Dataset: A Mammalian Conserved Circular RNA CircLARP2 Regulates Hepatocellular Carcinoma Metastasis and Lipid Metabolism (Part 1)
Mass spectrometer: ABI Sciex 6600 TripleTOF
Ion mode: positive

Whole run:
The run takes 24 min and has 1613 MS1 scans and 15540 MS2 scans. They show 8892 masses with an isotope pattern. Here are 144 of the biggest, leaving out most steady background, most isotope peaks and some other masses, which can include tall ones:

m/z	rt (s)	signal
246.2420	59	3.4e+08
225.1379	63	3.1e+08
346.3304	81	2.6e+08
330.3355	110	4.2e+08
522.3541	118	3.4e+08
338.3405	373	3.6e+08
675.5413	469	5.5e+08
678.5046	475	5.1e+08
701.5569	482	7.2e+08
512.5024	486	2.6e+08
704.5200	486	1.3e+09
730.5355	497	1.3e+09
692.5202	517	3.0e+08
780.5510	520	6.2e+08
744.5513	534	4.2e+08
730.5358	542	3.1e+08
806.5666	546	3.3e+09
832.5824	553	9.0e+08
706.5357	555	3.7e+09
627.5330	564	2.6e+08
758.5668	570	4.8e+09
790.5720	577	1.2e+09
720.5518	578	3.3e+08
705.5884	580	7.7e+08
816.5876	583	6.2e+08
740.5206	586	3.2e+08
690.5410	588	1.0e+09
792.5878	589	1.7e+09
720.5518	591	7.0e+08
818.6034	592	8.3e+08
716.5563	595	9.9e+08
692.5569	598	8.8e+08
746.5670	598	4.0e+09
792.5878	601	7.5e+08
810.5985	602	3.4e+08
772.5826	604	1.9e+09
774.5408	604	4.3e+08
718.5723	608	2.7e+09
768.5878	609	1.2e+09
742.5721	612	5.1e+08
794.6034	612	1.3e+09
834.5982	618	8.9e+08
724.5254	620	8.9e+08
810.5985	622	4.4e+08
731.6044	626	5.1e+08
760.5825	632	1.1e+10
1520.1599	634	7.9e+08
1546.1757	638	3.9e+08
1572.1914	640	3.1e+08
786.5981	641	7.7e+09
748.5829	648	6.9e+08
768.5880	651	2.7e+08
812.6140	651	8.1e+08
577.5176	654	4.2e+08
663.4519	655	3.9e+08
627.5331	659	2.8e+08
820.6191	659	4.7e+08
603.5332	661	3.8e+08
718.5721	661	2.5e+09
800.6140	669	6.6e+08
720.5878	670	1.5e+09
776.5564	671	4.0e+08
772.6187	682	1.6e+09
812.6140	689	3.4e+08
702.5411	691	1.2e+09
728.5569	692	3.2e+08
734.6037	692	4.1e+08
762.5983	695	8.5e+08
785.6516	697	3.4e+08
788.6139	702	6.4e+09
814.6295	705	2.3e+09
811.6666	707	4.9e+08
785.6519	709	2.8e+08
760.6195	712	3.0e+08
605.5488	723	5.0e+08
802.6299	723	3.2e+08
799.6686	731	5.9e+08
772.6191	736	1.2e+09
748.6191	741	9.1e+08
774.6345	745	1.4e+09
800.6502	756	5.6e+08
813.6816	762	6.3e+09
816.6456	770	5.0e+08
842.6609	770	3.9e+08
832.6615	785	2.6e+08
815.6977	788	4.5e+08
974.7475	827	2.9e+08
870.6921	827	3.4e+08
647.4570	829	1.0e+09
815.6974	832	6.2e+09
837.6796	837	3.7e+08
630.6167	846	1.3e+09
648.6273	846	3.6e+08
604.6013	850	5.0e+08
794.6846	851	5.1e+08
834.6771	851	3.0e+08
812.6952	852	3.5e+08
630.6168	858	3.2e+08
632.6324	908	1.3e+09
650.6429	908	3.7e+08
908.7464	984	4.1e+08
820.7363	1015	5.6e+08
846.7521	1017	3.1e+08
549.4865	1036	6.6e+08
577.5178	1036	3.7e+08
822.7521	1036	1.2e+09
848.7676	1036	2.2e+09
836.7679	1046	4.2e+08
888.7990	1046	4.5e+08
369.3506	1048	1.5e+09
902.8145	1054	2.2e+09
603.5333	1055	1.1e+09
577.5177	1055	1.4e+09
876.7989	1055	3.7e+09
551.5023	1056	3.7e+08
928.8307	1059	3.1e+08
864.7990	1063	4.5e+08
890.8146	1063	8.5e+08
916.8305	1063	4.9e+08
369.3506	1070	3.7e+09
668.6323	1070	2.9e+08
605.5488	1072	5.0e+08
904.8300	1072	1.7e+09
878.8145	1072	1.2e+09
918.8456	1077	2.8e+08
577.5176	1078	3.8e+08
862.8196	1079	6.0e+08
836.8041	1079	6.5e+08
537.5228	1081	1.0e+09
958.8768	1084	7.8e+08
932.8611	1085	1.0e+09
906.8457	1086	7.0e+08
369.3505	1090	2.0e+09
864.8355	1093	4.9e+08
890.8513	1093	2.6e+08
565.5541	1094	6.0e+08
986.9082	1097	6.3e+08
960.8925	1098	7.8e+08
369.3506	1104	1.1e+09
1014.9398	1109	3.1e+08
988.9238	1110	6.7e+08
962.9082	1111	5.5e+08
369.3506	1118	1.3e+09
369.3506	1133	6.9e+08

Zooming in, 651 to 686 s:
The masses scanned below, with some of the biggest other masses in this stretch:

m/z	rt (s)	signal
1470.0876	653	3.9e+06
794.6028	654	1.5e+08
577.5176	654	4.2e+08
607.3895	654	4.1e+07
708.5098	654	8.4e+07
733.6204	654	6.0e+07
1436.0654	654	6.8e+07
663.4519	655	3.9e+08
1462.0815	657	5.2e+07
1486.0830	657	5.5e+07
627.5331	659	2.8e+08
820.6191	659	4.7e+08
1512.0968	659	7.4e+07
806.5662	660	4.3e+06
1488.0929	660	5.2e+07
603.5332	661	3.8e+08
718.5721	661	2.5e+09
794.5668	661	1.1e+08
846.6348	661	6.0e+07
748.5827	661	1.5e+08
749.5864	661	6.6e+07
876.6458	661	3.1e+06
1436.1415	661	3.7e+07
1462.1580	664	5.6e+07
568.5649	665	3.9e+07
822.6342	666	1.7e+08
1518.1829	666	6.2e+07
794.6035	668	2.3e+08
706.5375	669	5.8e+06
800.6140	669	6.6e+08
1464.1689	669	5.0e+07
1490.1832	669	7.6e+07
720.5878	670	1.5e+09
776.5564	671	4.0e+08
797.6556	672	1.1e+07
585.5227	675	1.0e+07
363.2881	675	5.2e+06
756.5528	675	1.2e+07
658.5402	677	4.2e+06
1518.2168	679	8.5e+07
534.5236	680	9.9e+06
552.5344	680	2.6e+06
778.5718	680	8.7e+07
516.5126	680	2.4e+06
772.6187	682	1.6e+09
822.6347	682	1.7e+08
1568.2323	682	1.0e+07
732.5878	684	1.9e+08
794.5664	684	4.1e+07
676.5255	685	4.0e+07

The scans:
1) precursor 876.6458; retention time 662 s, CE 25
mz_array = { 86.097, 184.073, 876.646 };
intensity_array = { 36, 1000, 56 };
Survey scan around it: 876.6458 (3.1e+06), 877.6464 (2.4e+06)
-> C51H91NO8P+; most likely C51H90NO8P as [M+H]+. No structure assigned.
Fragment ions:
876.646 = C51H91NO8P+ precursor
184.073 = C5H15NO4P+

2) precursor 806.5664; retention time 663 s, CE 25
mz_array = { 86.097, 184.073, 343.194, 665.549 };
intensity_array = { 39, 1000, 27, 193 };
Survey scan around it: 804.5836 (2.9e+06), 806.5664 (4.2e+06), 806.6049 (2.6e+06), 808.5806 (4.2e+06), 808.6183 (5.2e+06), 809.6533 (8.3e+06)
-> Composition C46H81NO8P+; not identified further. Class: Glycerophospholipids.
Fragment ions:
184.073 = C5H15NO4P+

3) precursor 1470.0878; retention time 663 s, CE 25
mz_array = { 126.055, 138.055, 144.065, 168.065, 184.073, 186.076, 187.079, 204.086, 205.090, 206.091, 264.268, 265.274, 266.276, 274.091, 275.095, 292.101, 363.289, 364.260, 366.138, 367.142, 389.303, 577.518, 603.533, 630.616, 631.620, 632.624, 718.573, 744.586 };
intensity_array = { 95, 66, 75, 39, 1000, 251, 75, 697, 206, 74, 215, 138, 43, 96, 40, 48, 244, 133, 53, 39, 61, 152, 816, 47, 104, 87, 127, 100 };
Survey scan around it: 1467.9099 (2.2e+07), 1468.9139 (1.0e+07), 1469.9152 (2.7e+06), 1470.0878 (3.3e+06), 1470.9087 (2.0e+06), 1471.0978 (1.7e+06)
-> By mass alone: 144.065 C6H10NO3+, 138.055 C7H8NO2+, 126.055 C6H8NO2+.

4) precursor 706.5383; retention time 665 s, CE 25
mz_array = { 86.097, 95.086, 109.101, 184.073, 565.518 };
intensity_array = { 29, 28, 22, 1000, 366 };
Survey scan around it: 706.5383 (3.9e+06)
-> Composition C38H77NO8P+; not identified further. Class: Glycerophospholipids.
Fragment ions:
565.518 = C36H69O4+
184.073 = C5H15NO4P+

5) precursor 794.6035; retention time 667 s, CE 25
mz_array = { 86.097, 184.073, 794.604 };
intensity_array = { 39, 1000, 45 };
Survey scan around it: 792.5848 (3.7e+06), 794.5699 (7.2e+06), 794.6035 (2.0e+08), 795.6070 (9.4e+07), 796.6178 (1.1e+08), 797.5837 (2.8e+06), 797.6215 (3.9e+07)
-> Lipid: PC O-38:5 (C46H84NO7P, [M+H]+). Sum composition; the individual chains are not resolved.
Fragment ions:
794.604 = C46H85NO7P+ precursor
184.073 = C5H15NO4P+

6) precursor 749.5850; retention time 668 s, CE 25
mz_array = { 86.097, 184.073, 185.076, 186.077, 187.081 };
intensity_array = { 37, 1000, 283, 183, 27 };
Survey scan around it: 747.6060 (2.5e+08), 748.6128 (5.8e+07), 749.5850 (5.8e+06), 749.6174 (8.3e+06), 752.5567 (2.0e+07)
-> Ion formula probably C41H83NO8P+. The selected precursor is its M+1 isotope peak. The spectrum may be mixed.

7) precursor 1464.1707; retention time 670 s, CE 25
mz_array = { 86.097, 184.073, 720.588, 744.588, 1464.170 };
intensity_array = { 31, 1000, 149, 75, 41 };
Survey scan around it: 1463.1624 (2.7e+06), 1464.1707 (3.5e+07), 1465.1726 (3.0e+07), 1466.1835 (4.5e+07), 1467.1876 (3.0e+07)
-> Lipid PC O-33:1 (C41H82NO7P, [2M+H]+); chains and positions are not fixed. Another ion of the same compound would help confirm this.
Fragment ions:
1464.170 = C82H165N2O14P2+ precursor
184.073 = C5H15NO4P+

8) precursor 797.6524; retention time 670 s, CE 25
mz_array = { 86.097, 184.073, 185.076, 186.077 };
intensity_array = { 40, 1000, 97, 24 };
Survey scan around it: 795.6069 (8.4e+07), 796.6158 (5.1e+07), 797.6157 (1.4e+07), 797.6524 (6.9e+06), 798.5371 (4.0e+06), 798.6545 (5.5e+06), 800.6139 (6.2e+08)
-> Lipid SM 41:3;O2 (C46H89N2O6P, [M+H]+); chains and positions are not fixed.
Fragment ions:
184.073 = C5H15NO4P+

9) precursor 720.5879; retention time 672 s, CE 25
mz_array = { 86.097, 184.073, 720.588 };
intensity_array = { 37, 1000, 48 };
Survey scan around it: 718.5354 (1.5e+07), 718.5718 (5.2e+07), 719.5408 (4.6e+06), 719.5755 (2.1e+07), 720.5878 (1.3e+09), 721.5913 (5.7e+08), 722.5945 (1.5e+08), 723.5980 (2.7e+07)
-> Composition C40H83NO7P+; not identified further. Class: Glycerophospholipids.
Fragment ions:
720.588 = C40H83NO7P+ precursor
184.073 = C5H15NO4P+

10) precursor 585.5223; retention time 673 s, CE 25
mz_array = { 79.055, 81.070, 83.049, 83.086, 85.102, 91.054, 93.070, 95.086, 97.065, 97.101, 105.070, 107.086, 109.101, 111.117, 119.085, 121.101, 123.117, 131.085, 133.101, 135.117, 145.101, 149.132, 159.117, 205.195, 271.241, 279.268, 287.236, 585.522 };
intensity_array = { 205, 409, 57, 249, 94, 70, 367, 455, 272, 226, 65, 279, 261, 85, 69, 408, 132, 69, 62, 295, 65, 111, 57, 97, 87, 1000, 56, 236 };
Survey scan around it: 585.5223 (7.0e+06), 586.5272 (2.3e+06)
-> Ion formula probably C39H69O3+. Another ion of the same compound would help confirm this.
Fragment ions:
585.522 = C39H69O3+ precursor
287.236 = C20H31O+
279.268 = C19H35O+
271.241 = C20H31+
205.195 = C15H25+
159.117 = C12H15+
149.132 = C11H17+
145.101 = C11H13+
135.117 = C10H15+
133.101 = C10H13+
131.085 = C10H11+
123.117 = C9H15+
121.101 = C9H13+
119.085 = C9H11+
111.117 = C8H15+
109.101 = C8H13+
107.086 = C8H11+
105.070 = C8H9+
97.101 = C7H13+
97.065 = C6H9O+
95.086 = C7H11+
93.070 = C7H9+
91.054 = C7H7+
85.102 = C6H13+
83.086 = C6H11+
83.049 = C5H7O+
81.070 = C6H9+
79.055 = C6H7+

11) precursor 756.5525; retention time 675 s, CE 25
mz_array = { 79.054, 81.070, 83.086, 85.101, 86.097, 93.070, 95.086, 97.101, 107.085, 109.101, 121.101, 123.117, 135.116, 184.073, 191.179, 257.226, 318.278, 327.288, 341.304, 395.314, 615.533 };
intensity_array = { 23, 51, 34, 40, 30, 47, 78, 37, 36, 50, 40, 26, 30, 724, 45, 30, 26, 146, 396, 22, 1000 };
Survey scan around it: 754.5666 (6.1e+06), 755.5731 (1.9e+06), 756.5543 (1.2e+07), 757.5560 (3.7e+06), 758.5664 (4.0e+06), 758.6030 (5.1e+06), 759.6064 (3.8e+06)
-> Composition C42H79NO8P+; not identified further.
Fragment ions:
341.304 = C21H41O3+
327.288 = C20H39O3+
191.179 = C14H23+
184.073 = C5H15NO4P+
109.101 = C8H13+
95.086 = C7H11+
93.070 = C7H9+
85.101 = C6H13+
81.070 = C6H9+

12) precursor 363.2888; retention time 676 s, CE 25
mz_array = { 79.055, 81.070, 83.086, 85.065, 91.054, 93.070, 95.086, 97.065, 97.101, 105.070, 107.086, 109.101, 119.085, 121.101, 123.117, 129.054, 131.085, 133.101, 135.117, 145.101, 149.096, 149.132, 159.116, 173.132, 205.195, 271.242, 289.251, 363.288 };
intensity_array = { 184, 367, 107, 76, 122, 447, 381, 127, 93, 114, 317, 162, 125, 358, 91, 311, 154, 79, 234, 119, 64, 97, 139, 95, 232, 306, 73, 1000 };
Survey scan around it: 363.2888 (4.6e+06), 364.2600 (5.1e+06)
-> Composition C23H39O3+; not identified further. Class: Glycerolipids.
Fragment ions:
363.288 = C23H39O3+ precursor
271.242 = C20H31+ (loss of C3H8O3)
205.195 = C15H25+
173.132 = C13H17+
159.116 = C12H15+
149.132 = C11H17+
149.096 = C10H13O+
145.101 = C11H13+
135.117 = C10H15+
133.101 = C10H13+
131.085 = C10H11+
129.054 = C6H9O3+
123.117 = C9H15+
121.101 = C9H13+
119.085 = C9H11+
109.101 = C8H13+
107.086 = C8H11+
105.070 = C8H9+
97.101 = C7H13+
97.065 = C6H9O+
95.086 = C7H11+
93.070 = C7H9+
91.054 = C7H7+
85.065 = C5H9O+
83.086 = C6H11+
81.070 = C6H9+
79.055 = C6H7+

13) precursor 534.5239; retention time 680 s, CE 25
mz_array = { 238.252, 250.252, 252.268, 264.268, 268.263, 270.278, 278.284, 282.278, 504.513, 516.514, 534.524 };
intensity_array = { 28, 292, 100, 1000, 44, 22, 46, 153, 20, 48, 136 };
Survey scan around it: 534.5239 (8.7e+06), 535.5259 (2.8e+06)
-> Composition C35H68NO2+; not identified further.
Fragment ions:
534.524 = C35H68NO2+ precursor
516.514 = C35H66NO+ (loss of H2O)
282.278 = C18H36NO+
278.284 = C19H36N+
268.263 = C17H34NO+
264.268 = C18H34N+
252.268 = C17H34N+
250.252 = C17H32N+

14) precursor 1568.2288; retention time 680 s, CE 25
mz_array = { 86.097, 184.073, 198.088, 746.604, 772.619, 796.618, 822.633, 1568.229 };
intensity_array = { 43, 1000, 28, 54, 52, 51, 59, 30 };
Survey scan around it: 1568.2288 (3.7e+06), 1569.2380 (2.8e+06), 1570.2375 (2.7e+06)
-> Ion formula probably C90H173N2O14P2+.
Fragment ions:
1568.229 = C90H173N2O14P2+ precursor
184.073 = C5H15NO4P+
86.097 = C5H12N+

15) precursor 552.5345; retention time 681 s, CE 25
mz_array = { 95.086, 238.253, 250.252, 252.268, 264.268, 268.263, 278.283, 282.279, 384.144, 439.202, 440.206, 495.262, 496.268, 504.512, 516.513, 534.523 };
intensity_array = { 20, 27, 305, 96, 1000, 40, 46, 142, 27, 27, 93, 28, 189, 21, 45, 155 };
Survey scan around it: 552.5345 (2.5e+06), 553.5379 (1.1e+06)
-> Level 3: Cer 35:1;O2 | C35H69NO3 | [M+H]+. Only the total of carbons and double bonds is known.
Fragment ions:
516.513 = C35H66NO+ (loss of 2 H2O)
282.279 = C18H36NO+
264.268 = C18H34N+
252.268 = C17H34N+
250.252 = C17H32N+

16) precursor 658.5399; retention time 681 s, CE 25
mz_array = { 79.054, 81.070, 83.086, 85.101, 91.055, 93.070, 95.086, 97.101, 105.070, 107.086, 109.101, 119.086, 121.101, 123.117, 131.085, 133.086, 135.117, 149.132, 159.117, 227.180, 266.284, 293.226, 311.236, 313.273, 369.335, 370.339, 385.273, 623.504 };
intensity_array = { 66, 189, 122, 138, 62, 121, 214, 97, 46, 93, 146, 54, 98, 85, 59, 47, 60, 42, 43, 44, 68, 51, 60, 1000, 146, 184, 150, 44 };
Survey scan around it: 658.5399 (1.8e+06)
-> DG 16:0_22:6, C41H68O5, [M+NH4]+; diacylglycerol by its class-specific fragments. Double-bond positions are not determined.
Fragment ions:
623.504 = C41H67O4+ (loss of H2O + NH3)
385.273 = C25H37O3+
369.335 = C23H45O3+
293.226 = C22H29+
266.284 = C18H36N+
227.180 = C17H23+
159.117 = C12H15+
149.132 = C11H17+
135.117 = C10H15+
131.085 = C10H11+
123.117 = C9H15+
121.101 = C9H13+
119.086 = C9H11+
109.101 = C8H13+
107.086 = C8H11+
105.070 = C8H9+
97.101 = C7H13+
95.086 = C7H11+
93.070 = C7H9+
91.055 = C7H7+
85.101 = C6H13+
83.086 = C6H11+
81.070 = C6H9+
79.054 = C6H7+

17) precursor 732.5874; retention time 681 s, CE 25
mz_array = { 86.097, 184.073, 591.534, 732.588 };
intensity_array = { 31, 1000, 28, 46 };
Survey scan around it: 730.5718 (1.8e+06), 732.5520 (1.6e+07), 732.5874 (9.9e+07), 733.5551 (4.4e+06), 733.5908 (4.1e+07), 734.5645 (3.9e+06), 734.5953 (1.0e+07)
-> Lipid PC O-33:1 (C41H82NO7P, [M+H]+); chains and positions are not fixed.
Fragment ions:
732.588 = C41H83NO7P+ precursor
184.073 = C5H15NO4P+

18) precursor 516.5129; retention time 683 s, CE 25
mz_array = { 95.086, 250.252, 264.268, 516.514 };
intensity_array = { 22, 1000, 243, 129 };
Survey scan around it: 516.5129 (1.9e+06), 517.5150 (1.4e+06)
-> Elutes with scan 15, and the two masses fit one molecule, C35H69NO3, as [M+H]+ there and [M+H-2H2O]+ here. That would make the ion C35H66NO+.
Fragment ions:
516.514 = C35H66NO+ precursor
264.268 = C18H34N+
250.252 = C17H32N+

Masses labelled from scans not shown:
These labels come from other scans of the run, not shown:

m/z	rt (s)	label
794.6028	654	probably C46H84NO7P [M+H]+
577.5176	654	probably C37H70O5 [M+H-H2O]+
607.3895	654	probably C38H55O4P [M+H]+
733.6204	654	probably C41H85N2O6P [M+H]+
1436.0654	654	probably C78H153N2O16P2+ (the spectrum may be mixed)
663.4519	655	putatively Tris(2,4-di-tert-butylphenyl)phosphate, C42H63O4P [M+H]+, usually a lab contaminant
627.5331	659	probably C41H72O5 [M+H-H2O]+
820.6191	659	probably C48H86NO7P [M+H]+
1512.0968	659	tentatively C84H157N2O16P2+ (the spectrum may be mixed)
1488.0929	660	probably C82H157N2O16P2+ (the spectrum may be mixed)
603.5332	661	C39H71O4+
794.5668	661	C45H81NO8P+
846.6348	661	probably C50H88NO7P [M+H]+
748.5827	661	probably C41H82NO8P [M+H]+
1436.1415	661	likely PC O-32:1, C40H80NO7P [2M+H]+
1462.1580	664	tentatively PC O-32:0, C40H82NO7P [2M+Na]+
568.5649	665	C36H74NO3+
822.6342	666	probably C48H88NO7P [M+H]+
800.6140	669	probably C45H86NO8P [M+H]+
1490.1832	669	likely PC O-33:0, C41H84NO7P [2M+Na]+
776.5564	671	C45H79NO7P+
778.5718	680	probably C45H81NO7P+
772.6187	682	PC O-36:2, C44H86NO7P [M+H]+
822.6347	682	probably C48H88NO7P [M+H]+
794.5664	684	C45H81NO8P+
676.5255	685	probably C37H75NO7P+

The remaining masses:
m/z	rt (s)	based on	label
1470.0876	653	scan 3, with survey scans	probably an isotope peak of 1469.0775
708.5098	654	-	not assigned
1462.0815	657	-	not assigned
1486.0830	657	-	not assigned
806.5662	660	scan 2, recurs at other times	C46H81NO8P+ (perhaps background, or a peak's tail)
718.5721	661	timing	probably [M+H]+ of the molecule that gives 1436.1415 (likely PC O-32:1)
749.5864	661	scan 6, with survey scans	probably an isotope peak of 748.5827
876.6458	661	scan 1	probably C51H90NO8P [M+H]+
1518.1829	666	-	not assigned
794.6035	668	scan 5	PC O-38:5, C46H84NO7P [M+H]+
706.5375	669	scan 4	C38H77NO8P+
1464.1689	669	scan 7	likely PC O-33:1, C41H82NO7P [2M+H]+
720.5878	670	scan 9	C40H83NO7P+
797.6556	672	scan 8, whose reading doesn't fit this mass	not assigned
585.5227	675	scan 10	tentatively C39H69O3+
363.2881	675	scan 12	C23H39O3+
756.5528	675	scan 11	C42H79NO8P+
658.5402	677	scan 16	DG 16:0_22:6, C41H68O5 [M+NH4]+
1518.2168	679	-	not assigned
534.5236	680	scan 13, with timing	probably [M+H-H2O]+ of the molecule that gives 552.5344 (Cer 35:1;O2)
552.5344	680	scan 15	Cer 35:1;O2, C35H69NO3 [M+H]+
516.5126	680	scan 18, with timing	probably [M+H-2H2O]+ of the molecule that gives 552.5344 (Cer 35:1;O2)
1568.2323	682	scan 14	tentatively C90H173N2O14P2+
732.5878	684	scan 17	PC O-33:1, C41H82NO7P [M+H]+

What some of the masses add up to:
- At 661 s, 2 masses probably come from one molecule, likely PC O-32:1 (C40H80NO7P): 1436.1415 [2M+H]+ and 718.5721 [M+H]+.
- At 680 s, 3 masses probably come from one molecule, Cer 35:1;O2 (C35H69NO3): 552.5344 [M+H]+, 534.5236 [M+H-H2O]+ and 516.5126 [M+H-2H2O]+.